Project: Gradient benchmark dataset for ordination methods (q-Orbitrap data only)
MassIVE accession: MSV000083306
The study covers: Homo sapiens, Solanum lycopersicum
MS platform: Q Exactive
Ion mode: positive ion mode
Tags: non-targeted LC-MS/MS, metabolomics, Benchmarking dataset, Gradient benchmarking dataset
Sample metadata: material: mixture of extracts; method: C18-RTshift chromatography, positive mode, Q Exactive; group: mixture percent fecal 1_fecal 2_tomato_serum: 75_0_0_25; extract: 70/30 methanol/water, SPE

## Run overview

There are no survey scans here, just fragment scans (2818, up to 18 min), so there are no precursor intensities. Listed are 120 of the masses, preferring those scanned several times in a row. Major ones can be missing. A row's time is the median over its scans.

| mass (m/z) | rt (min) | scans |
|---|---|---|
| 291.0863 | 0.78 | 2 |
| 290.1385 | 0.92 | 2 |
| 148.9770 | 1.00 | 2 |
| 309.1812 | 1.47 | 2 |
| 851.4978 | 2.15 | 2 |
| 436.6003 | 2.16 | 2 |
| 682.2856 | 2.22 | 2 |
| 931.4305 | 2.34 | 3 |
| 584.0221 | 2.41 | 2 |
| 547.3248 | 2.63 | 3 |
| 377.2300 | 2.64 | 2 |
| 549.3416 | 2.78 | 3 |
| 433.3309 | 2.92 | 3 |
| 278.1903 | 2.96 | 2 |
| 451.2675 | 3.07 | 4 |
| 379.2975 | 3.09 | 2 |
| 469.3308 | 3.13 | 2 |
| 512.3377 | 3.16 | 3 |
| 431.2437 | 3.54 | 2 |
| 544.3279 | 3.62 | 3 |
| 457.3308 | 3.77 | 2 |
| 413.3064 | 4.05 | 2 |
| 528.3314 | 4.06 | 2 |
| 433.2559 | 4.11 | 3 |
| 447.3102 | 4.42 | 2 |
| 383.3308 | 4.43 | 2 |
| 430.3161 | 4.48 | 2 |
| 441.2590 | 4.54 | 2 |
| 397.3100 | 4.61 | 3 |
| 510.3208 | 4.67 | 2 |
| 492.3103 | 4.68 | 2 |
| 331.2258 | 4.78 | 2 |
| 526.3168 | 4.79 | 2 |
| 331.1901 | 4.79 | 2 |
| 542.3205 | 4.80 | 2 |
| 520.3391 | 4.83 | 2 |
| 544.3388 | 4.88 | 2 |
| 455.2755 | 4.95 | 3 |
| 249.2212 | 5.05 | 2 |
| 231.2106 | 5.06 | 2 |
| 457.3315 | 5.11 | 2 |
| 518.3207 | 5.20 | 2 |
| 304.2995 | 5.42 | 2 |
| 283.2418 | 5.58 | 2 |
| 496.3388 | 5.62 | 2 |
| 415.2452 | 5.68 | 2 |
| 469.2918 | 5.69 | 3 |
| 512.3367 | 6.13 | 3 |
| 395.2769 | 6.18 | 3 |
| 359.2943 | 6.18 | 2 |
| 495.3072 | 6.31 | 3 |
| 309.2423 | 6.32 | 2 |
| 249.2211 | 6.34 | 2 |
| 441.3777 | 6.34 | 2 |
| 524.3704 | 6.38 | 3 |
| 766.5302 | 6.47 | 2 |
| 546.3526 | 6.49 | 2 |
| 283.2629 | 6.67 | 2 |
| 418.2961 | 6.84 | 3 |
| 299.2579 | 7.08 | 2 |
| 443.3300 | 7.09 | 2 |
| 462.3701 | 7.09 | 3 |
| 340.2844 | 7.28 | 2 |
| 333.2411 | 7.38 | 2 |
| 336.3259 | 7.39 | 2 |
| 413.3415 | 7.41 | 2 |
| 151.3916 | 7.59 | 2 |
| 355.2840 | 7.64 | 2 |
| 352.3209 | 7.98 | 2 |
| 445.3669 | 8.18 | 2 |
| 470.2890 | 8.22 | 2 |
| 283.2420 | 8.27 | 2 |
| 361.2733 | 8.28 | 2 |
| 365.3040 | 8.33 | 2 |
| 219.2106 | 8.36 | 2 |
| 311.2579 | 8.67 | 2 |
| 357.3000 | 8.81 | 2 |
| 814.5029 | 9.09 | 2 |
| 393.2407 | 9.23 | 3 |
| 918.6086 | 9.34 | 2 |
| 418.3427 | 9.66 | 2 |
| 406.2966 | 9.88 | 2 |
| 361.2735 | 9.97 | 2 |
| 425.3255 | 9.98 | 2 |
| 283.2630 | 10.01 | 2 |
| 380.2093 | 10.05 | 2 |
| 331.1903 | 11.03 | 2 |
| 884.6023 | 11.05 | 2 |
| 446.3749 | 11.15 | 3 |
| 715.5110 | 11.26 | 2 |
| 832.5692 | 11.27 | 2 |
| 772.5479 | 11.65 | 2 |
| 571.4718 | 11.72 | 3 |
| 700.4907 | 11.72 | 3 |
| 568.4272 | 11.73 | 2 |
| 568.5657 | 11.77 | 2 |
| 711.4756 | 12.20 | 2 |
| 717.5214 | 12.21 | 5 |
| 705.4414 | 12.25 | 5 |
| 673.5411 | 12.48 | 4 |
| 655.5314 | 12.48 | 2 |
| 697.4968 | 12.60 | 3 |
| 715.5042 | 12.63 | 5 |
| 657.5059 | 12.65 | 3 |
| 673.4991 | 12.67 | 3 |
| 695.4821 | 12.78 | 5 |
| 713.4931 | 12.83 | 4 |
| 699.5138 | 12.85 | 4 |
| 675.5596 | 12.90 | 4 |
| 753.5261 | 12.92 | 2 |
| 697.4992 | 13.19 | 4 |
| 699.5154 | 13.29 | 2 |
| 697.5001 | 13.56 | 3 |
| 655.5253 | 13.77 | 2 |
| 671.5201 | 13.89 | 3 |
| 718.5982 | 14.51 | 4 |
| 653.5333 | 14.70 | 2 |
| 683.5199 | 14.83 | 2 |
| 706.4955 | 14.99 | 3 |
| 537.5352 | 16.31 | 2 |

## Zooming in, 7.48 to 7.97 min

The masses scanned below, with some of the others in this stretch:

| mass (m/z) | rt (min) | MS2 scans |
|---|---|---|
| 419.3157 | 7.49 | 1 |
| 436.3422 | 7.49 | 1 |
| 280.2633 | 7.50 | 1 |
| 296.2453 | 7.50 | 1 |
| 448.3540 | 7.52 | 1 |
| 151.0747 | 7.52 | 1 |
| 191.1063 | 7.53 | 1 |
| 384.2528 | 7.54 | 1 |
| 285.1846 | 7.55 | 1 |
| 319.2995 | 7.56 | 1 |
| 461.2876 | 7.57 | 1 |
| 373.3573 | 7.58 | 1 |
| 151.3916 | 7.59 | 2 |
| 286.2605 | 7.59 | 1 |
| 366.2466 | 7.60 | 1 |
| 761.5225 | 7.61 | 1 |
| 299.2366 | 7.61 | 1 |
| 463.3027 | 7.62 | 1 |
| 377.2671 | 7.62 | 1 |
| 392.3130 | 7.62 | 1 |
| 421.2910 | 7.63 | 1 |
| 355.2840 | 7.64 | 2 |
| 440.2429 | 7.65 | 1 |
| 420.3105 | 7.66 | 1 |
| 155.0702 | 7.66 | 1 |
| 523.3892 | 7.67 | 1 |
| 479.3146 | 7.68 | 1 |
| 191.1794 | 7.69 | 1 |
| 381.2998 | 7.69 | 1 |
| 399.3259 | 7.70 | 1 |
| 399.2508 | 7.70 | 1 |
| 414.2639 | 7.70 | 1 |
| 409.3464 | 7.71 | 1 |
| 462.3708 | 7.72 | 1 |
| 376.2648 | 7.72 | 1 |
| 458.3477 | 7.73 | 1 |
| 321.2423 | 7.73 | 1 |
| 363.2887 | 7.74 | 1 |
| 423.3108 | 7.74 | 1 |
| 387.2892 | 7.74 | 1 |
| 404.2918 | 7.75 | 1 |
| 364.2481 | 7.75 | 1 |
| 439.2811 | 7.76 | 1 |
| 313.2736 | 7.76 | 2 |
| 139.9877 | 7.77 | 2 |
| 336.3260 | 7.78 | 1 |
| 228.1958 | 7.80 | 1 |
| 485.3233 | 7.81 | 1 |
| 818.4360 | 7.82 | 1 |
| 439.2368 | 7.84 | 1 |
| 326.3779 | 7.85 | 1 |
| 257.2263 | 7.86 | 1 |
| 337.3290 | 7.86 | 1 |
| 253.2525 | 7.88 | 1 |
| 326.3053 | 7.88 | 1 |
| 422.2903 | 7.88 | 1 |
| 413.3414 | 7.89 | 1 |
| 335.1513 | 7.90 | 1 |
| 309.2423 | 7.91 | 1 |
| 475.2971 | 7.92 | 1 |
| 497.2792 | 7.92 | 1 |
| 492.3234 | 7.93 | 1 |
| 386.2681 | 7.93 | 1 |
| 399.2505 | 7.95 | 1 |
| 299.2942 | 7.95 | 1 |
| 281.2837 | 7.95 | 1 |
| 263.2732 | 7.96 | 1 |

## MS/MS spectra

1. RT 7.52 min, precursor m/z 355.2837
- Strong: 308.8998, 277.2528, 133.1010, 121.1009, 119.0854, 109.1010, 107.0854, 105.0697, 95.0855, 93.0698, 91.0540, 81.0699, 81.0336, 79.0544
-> Ion C21H39O4+, likely [M+H]+ of C21H38O4; structure open. (p = 0.72).
Assigned peaks:
m/z 277.2528 C19H33O+ (C2H6O3 lost)
m/z 119.0854 C9H11+
m/z 109.1010 C8H13+
m/z 107.0854 C8H11+
m/z 105.0697 C8H9+
m/z 95.0855 C7H11+
m/z 93.0698 C7H9+
m/z 91.0540 C7H7+
m/z 81.0699 C6H9+
m/z 81.0336 C5H5O+
m/z 79.0544 C6H7+

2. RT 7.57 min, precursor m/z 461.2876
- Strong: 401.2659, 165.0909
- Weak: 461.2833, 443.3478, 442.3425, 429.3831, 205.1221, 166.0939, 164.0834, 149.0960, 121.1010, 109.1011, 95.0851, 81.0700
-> Precursor loses C2H4O2 to 401.2659. Fragments with one fitting formula: 165.0909 C10H13O2+, 81.0700 C6H9+.

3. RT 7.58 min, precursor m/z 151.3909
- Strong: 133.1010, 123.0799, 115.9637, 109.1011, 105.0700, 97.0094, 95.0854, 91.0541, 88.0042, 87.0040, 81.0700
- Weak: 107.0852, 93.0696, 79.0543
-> Unassigned.

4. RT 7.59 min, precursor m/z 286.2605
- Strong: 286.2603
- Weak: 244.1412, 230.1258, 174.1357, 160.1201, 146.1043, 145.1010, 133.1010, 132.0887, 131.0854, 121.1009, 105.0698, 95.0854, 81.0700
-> Fragments with one fitting formula: 81.0700 C6H9+.

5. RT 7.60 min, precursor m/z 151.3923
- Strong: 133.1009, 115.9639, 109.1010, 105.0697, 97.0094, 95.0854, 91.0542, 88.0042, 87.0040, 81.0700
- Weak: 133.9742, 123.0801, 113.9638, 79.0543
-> Not annotated.

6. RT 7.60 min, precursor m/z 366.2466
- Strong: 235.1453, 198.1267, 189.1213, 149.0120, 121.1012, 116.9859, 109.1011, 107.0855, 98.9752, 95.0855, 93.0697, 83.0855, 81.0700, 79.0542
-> Fragments with one fitting formula: 109.1011 C8H13+, 107.0855 C8H11+, 95.0855 C7H11+, 93.0697 C7H9+, 83.0855 C6H11+, 81.0700 C6H9+, 79.0542 C6H7+.

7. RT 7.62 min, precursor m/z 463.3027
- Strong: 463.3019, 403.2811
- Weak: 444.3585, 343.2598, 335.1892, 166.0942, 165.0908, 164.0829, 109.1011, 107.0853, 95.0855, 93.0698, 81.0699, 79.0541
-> Precursor loses C2H4O2 to 403.2811. Fragments with one fitting formula: 109.1011 C8H13+, 107.0853 C8H11+, 95.0855 C7H11+, 93.0698 C7H9+, 81.0699 C6H9+, 79.0541 C6H7+.

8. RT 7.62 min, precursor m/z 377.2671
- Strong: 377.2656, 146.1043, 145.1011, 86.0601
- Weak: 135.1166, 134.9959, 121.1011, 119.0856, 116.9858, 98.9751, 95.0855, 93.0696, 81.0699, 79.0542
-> Best ion formula, uncertain: C23H37O4+. This ion alone may not settle the call. (p = 0.62).
Assigned peaks:
m/z 377.2656 C23H37O4+ precursor
m/z 145.1011 C11H13+
m/z 119.0856 C9H11+
m/z 95.0855 C7H11+
m/z 93.0696 C7H9+
m/z 81.0699 C6H9+
m/z 79.0542 C6H7+

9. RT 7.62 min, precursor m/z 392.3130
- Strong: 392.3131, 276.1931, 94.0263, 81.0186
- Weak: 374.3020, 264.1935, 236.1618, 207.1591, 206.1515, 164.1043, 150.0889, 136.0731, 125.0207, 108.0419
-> Ion C22H43NNaO3+, likely [M+Na]+ of C22H43NO3; structure open. (p = 0.77).
Assigned peaks:
m/z 392.3131 C22H43NNaO3+ precursor
m/z 374.3020 C22H41NNaO2+ (H2O lost)
m/z 276.1931 C15H27NNaO2+
m/z 236.1618 C12H23NNaO2+
m/z 206.1515 C11H21NNaO+
m/z 164.1043 C8H15NNaO+
m/z 150.0889 C7H13NNaO+
m/z 94.0263 C3H5NNaO+

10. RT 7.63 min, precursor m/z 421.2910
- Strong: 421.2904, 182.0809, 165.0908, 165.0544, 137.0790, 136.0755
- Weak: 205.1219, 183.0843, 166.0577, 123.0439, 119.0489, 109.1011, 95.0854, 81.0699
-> Tentative formulas, best first: C20H41N2O7+ 0.43. Fragments with one fitting formula: 136.0755 C8H10NO+, 123.0439 C7H7O2+, 109.1011 C8H13+, 95.0854 C7H11+, 81.0699 C6H9+. Often a marker: 136.0755 (tyrosine immonium); isomers are possible.

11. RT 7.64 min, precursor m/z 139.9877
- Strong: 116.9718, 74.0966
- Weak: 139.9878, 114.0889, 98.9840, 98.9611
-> Likely inorganic or metal-containing ion. (p = 0.80)

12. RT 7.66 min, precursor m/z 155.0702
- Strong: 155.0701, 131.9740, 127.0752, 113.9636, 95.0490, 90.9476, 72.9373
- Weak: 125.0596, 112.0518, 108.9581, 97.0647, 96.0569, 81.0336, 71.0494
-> Composition C8H11O3+; not identified further. Much of the strong signal is not assigned to this ion.

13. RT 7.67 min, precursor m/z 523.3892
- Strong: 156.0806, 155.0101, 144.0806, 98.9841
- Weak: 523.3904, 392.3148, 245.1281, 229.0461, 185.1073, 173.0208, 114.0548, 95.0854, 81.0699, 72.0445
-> Tentative formulas, best first: C33H51N2O3+ 0.26. Fragments with one fitting formula: 156.0806 C11H10N+, 144.0806 C10H10N+.

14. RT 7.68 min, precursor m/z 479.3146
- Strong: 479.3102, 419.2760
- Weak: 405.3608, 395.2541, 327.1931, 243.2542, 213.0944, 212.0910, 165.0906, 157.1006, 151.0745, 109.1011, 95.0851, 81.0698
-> Fragments with one fitting formula: 157.1006 C12H13+, 109.1011 C8H13+, 95.0851 C7H11+, 81.0698 C6H9+.

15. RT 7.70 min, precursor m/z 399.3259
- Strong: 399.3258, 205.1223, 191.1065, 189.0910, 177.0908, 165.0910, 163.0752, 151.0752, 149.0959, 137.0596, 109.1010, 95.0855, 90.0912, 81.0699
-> Ion C27H43O2+, likely [M+H]+ of C27H42O2; structure open. (p = 0.73).
Assigned peaks:
m/z 399.3258 C27H43O2+ precursor
m/z 205.1223 C13H17O2+
m/z 191.1065 C12H15O2+
m/z 189.0910 C12H13O2+
m/z 177.0908 C11H13O2+
m/z 165.0910 C10H13O2+
m/z 163.0752 C10H11O2+
m/z 151.0752 C9H11O2+
m/z 149.0959 C10H13O+
m/z 137.0596 C8H9O2+
m/z 109.1010 C8H13+
m/z 95.0855 C7H11+
m/z 81.0699 C6H9+

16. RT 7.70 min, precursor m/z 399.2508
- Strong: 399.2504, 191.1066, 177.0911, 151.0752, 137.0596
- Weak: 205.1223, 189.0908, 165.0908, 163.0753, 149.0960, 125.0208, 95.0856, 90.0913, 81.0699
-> Tentatively Tri(butoxyethyl)phosphate, CCCCOCCOP(=O)(OCCOCCCC)OCCOCCCC (C18H39O7P, [M+H]+). A better scan would help confirm this. (p = 0.64).
Candidates for C18H39O7P [M+H]+, with the chance of each:
Tri(butoxyethyl)phosphate, CCCCOCCOP(=O)(OCCOCCCC)OCCOCCCC: 0.64
none of these: 0.36
Assigned peaks:
m/z 399.2504 C18H40O7P+ precursor
m/z 205.1223 C13H17O2+
m/z 191.1066 C12H15O2+
m/z 189.0908 C12H13O2+
m/z 177.0911 C11H13O2+
m/z 165.0908 C10H13O2+
m/z 163.0753 C10H11O2+
m/z 151.0752 C9H11O2+
m/z 149.0960 C10H13O+
m/z 137.0596 C8H9O2+
m/z 95.0856 C7H11+
m/z 81.0699 C6H9+

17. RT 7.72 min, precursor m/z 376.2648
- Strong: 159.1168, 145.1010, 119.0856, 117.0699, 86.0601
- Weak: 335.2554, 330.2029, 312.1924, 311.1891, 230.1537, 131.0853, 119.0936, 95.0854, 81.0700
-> Best ion formula, uncertain: C26H34NO+. (p = 0.58).
Assigned peaks:
m/z 230.1537 C15H20NO+
m/z 159.1168 C12H15+
m/z 145.1010 C11H13+
m/z 131.0853 C10H11+
m/z 119.0856 C9H11+
m/z 117.0699 C9H9+
m/z 86.0601 C4H8NO+
m/z 81.0700 C6H9+

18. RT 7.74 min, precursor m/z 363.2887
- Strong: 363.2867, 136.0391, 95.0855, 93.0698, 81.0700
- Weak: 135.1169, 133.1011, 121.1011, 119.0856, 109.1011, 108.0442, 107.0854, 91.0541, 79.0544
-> Fragments with one fitting formula: 119.0856 C9H11+, 109.1011 C8H13+, 108.0442 C6H6NO+, 107.0854 C8H11+, 95.0855 C7H11+, 93.0698 C7H9+, 91.0541 C7H7+, 81.0700 C6H9+, 79.0544 C6H7+. Often a marker: 91.0541 (benzyl or tropylium); isomers are possible.

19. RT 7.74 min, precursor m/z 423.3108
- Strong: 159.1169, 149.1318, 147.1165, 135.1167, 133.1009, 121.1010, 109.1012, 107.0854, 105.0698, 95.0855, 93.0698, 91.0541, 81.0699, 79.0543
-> Best ion formula, uncertain: C25H43O5+.
Assigned peaks:
m/z 159.1169 C12H15+
m/z 149.1318 C11H17+
m/z 147.1165 C11H15+
m/z 109.1012 C8H13+
m/z 107.0854 C8H11+
m/z 105.0698 C8H9+
m/z 95.0855 C7H11+
m/z 93.0698 C7H9+
m/z 91.0541 C7H7+
m/z 81.0699 C6H9+
m/z 79.0543 C6H7+

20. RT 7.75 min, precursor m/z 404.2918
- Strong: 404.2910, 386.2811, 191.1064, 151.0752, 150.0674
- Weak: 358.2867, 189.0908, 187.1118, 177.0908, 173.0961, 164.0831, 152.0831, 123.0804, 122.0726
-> Tentative formulas, best first: C21H43NO4P+ 0.52; C23H38N3O3+ 0.33. If right, neutral C21H42NO4P, [M+H]+. Assuming C21H43NO4P+: fragment formulas: 386.2811 C21H41NO3P+, 187.1118 C13H15O+, 173.0961 C12H13O+, 123.0804 C8H11O+. Precursor loses H2O to 386.2811.

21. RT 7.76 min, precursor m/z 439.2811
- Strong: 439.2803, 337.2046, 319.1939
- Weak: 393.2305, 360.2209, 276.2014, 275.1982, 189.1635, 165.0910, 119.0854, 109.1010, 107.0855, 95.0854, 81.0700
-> Fragments with one fitting formula: 165.0910 C10H13O2+, 95.0854 C7H11+, 81.0700 C6H9+.

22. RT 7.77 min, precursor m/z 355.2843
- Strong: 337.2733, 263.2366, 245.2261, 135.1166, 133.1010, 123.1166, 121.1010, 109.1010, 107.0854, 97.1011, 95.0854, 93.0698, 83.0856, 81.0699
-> Ion C21H39O4+, likely [M+H]+ of C21H38O4; structure open. (p = 0.96).
Assigned peaks:
m/z 337.2733 C21H37O3+ (H2O lost)
m/z 263.2366 C18H31O+ (C3H8O3 lost)
m/z 245.2261 C18H29+
m/z 109.1010 C8H13+
m/z 107.0854 C8H11+
m/z 97.1011 C7H13+
m/z 95.0854 C7H11+
m/z 93.0698 C7H9+
m/z 83.0856 C6H11+
m/z 81.0699 C6H9+

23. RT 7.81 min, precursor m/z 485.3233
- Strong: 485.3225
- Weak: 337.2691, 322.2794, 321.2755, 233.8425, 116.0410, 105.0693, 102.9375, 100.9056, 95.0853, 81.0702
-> Fragments with one fitting formula: 105.0693 C8H9+, 95.0853 C7H11+, 81.0702 C6H9+.

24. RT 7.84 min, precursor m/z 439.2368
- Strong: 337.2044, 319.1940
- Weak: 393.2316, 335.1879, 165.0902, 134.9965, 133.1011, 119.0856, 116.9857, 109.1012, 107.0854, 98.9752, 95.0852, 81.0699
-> Tentative formulas, best first: C21H35N4O4S+ 0.15. Precursor loses CH2O2 to 393.2316. Fragments with one fitting formula: 119.0856 C9H11+, 109.1012 C8H13+, 107.0854 C8H11+, 95.0852 C7H11+, 81.0699 C6H9+.

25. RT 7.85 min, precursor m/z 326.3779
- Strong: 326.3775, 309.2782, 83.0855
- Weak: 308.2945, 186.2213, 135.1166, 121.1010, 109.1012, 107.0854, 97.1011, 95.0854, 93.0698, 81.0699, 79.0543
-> Best ion formula, uncertain: C22H48N+. A better scan would help confirm this.

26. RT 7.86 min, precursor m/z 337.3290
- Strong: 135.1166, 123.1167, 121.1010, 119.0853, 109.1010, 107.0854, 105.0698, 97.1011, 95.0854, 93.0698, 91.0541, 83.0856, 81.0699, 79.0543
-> Fragments with one fitting formula: 119.0853 C9H11+, 109.1010 C8H13+, 107.0854 C8H11+, 105.0698 C8H9+, 97.1011 C7H13+, 95.0854 C7H11+, 93.0698 C7H9+, 91.0541 C7H7+, 83.0856 C6H11+, 81.0699 C6H9+, 79.0543 C6H7+. Often a marker: 91.0541 (benzyl or tropylium); isomers are possible.

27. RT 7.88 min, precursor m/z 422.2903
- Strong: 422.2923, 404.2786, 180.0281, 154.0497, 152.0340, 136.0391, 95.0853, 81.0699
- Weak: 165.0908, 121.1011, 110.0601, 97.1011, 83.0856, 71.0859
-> Composition C24H40NO5+; not identified further. (p = 1.00).
Assigned peaks:
m/z 422.2923 C24H40NO5+ precursor
m/z 404.2786 C24H38NO4+ (H2O lost)
m/z 180.0281 C8H6NO4+
m/z 165.0908 C10H13O2+
m/z 154.0497 C7H8NO3+
m/z 152.0340 C7H6NO3+
m/z 136.0391 C7H6NO2+
m/z 110.0601 C6H8NO+
m/z 97.1011 C7H13+
m/z 95.0853 C7H11+
m/z 83.0856 C6H11+
m/z 81.0699 C6H9+
m/z 71.0859 C5H11+

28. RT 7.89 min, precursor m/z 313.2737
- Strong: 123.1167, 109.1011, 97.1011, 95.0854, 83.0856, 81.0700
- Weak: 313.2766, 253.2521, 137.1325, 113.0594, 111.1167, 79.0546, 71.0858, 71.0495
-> Likely the lipid MG 16:0 (C19H38O4, [M+H-H2O]+). (p = 0.79).
Assigned peaks:
m/z 313.2766 C19H37O3+ precursor
m/z 253.2521 C17H33O+ (C2H4O2 lost)
m/z 137.1325 C10H17+
m/z 113.0594 C6H9O2+
m/z 111.1167 C8H15+
m/z 109.1011 C8H13+
m/z 97.1011 C7H13+
m/z 95.0854 C7H11+
m/z 83.0856 C6H11+
m/z 81.0700 C6H9+
m/z 79.0546 C6H7+
m/z 71.0858 C5H11+
m/z 71.0495 C4H7O+

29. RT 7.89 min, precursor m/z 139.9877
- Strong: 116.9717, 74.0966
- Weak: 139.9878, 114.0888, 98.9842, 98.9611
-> Likely inorganic or metal-containing ion. (p = 0.80)

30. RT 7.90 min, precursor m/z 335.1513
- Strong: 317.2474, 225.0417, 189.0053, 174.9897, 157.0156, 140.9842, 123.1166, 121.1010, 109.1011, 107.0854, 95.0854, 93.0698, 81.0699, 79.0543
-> Probably not a sample metabolite as such: nickel adduct ion, NiC18H29O2+. A better scan would help confirm this. (p = 0.86)

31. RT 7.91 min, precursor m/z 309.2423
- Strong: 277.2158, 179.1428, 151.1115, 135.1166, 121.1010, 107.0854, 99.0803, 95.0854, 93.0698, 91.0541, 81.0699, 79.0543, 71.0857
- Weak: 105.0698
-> Tentatively the lipid FA 18:3;O methyl ester (C19H32O3, [M+H]+). (p = 0.65).
Assigned peaks:
m/z 277.2158 C18H29O2+ (CH4O lost)
m/z 179.1428 C12H19O+
m/z 151.1115 C10H15O+
m/z 107.0854 C8H11+
m/z 105.0698 C8H9+
m/z 99.0803 C6H11O+
m/z 95.0854 C7H11+
m/z 93.0698 C7H9+
m/z 91.0541 C7H7+
m/z 81.0699 C6H9+
m/z 79.0543 C6H7+
m/z 71.0857 C5H11+

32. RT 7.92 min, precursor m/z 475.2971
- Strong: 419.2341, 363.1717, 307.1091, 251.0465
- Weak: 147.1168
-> Ion C28H44O4P+, likely [M+H]+ of C28H43O4P; structure open. (p = 0.99).
Candidates for C28H43O4P [M+H]+, with the chance of each:
bis(2,4-ditert-butylphenyl) hydrogen phosphate, CC(C)(C)c1ccc(OP(=O)(O)Oc2ccc(C(C)(C)C)cc2C(C)(C)C)c(C(C)(C)C)c1: 0.36
none of these: 0.64
Assigned peaks:
m/z 419.2341 C24H36O4P+ (C4H8 lost)
m/z 363.1717 C20H28O4P+
m/z 307.1091 C16H20O4P+
m/z 251.0465 C12H12O4P+

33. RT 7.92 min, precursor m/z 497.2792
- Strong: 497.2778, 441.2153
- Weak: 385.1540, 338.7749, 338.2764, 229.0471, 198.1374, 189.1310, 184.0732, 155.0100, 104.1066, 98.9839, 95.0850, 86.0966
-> Elutes with scan 32, and together they fit one molecule, C28H43O4P, as [M+H]+ there and [M+Na]+ here. Without that clue: Precursor loses C4H8 to 441.2153. Fragments with one fitting formula: 104.1066 C5H14NO+, 95.0850 C7H11+, 86.0966 C5H12N+. Often a marker: 104.1066 (choline); isomers are possible.

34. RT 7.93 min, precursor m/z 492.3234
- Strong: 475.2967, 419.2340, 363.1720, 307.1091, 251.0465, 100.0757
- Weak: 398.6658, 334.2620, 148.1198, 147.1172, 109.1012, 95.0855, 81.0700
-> Appears at about the same time as scan 32, and the two masses fit one molecule, C28H43O4P, as [M+H]+ there and [M+NH4]+ here. The ion is then C28H47NO4P+.
Assigned peaks:
m/z 475.2967 C28H44O4P+ (NH3 lost)
m/z 419.2340 C24H36O4P+ (C4H11N lost)
m/z 363.1720 C20H28O4P+
m/z 307.1091 C16H20O4P+
m/z 251.0465 C12H12O4P+

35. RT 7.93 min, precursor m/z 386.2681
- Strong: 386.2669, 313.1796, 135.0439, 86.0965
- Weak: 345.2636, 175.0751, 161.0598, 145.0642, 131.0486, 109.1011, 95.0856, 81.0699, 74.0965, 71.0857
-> [M+H]+ of C24H35NO3; a weak lead is CC(C)CNC(=O)C=CCCCCCCCCC=Cc1ccc2c(c1)OCO2 or something close to it. (p = 0.52).
Candidates for C24H35NO3 [M+H]+, with the chance of each:
CC(C)CNC(=O)C=CCCCCCCCCC=Cc1ccc2c(c1)OCO2: 0.39
none of these: 0.61
Assigned peaks:
m/z 386.2669 C24H36NO3+ precursor
m/z 313.1796 C20H25O3+ (C4H11N lost)
m/z 161.0598 C10H9O2+
m/z 135.0439 C8H7O2+
m/z 131.0486 C9H7O+
m/z 95.0856 C7H11+
m/z 86.0965 C5H12N+
m/z 81.0699 C6H9+

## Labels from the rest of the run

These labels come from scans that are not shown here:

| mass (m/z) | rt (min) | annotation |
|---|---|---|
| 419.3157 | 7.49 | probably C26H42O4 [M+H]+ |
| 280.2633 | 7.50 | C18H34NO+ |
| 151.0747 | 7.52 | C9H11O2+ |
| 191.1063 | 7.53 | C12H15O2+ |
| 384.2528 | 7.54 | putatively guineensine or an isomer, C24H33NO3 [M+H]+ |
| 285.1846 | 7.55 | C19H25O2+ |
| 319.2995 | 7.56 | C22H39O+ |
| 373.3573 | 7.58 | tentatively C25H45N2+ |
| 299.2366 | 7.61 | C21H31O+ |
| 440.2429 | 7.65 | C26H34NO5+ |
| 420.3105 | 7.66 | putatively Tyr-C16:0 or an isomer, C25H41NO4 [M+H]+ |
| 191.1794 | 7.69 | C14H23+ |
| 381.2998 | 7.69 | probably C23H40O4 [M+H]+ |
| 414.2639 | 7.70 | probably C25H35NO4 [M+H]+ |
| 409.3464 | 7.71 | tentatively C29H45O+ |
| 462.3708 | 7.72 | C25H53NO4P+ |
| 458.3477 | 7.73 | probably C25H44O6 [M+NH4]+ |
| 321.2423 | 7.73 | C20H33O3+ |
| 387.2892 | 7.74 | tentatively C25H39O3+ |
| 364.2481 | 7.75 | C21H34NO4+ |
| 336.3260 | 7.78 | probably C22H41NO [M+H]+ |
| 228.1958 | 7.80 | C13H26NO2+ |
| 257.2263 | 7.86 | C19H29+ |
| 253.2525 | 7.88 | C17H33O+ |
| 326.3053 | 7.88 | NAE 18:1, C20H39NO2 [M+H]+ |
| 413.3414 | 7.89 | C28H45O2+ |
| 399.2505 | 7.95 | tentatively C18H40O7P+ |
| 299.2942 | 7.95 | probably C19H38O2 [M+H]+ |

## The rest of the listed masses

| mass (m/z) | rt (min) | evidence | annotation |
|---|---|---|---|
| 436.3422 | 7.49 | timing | probably [M+NH4]+ of the molecule that gives 419.3157 (C26H42O4) |
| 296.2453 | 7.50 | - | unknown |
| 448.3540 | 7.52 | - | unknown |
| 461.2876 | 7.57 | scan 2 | unknown |
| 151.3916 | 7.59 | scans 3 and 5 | unknown |
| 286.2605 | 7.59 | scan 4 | unknown |
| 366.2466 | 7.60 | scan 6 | unknown |
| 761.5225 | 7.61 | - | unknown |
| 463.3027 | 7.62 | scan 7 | unknown |
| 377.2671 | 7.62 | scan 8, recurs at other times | tentatively C23H37O4+ (perhaps background, or a peak's tail) |
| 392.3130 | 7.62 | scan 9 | probably C22H43NO3 [M+Na]+ |
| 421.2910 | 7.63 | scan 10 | unknown |
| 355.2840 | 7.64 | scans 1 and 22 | probably C21H38O4 [M+H]+ |
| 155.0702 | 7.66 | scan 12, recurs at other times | probably C8H11O3+ (the spectrum may be mixed) (perhaps background, or a peak's tail) |
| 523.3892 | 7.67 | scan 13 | unknown |
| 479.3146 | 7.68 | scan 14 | unknown |
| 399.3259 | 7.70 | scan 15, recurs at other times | probably C27H42O2 [M+H]+ (perhaps background, or a peak's tail) |
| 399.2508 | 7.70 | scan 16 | tentatively Tri(butoxyethyl)phosphate, C18H39O7P [M+H]+, usually a lab contaminant |
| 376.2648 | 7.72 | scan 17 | tentatively C26H34NO+ |
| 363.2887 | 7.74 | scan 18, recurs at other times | unknown (perhaps background, or a peak's tail) |
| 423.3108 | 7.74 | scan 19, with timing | probably [M+H-H2O]+ of the molecule that gives 458.3477 (C25H44O6) |
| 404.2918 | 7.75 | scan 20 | unknown |
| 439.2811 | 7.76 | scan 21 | unknown |
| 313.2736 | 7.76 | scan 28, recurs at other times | likely MG 16:0, C19H38O4 [M+H-H2O]+ (perhaps background, or a peak's tail) |
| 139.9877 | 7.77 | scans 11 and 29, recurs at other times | probably an inorganic or metal-containing ion (perhaps background, or a peak's tail) |
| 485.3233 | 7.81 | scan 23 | unknown |
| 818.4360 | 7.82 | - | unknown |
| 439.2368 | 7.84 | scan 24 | unknown |
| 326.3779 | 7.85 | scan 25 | tentatively C22H48N+ |
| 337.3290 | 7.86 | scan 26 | unknown |
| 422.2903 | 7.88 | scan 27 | C24H40NO5+ |
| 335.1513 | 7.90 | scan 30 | probably a nickel adduct ion |
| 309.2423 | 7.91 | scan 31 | tentatively FA 18:3;O methyl ester, C19H32O3 [M+H]+ |
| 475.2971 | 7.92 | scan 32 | probably C28H43O4P [M+H]+ |
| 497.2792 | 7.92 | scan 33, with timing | probably [M+Na]+ of the molecule that gives 475.2971 (C28H43O4P) |
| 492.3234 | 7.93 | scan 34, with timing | probably [M+NH4]+ of the molecule that gives 475.2971 (C28H43O4P) |
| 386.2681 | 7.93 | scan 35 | tentatively CC(C)CNC(=O)C=CCCCCCCCCC=Cc1ccc2c(c1)OCO2 or an isomer, C24H35NO3 [M+H]+ |
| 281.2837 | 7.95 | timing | probably [M+H-H2O]+ of the molecule that gives 299.2942 (C19H38O2) |
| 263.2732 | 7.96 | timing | probably [M+H-2H2O]+ of the molecule that gives 299.2942 (C19H38O2) |

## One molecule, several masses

- At 7.49 min, 2 masses probably come from one molecule, C26H42O4: 419.3157 [M+H]+ and 436.3422 [M+NH4]+.
- At 7.73 min, 2 masses probably come from one molecule, C25H44O6: 458.3477 [M+NH4]+ and 423.3108 [M+H-H2O]+.
- At 7.92 min, 3 masses probably come from one molecule, C28H43O4P: 475.2971 [M+H]+, 497.2792 [M+Na]+ and 492.3234 [M+NH4]+.
- At 7.95 min, 3 masses probably come from one molecule, C19H38O2: 299.2942 [M+H]+, 281.2837 [M+H-H2O]+ and 263.2732 [M+H-2H2O]+.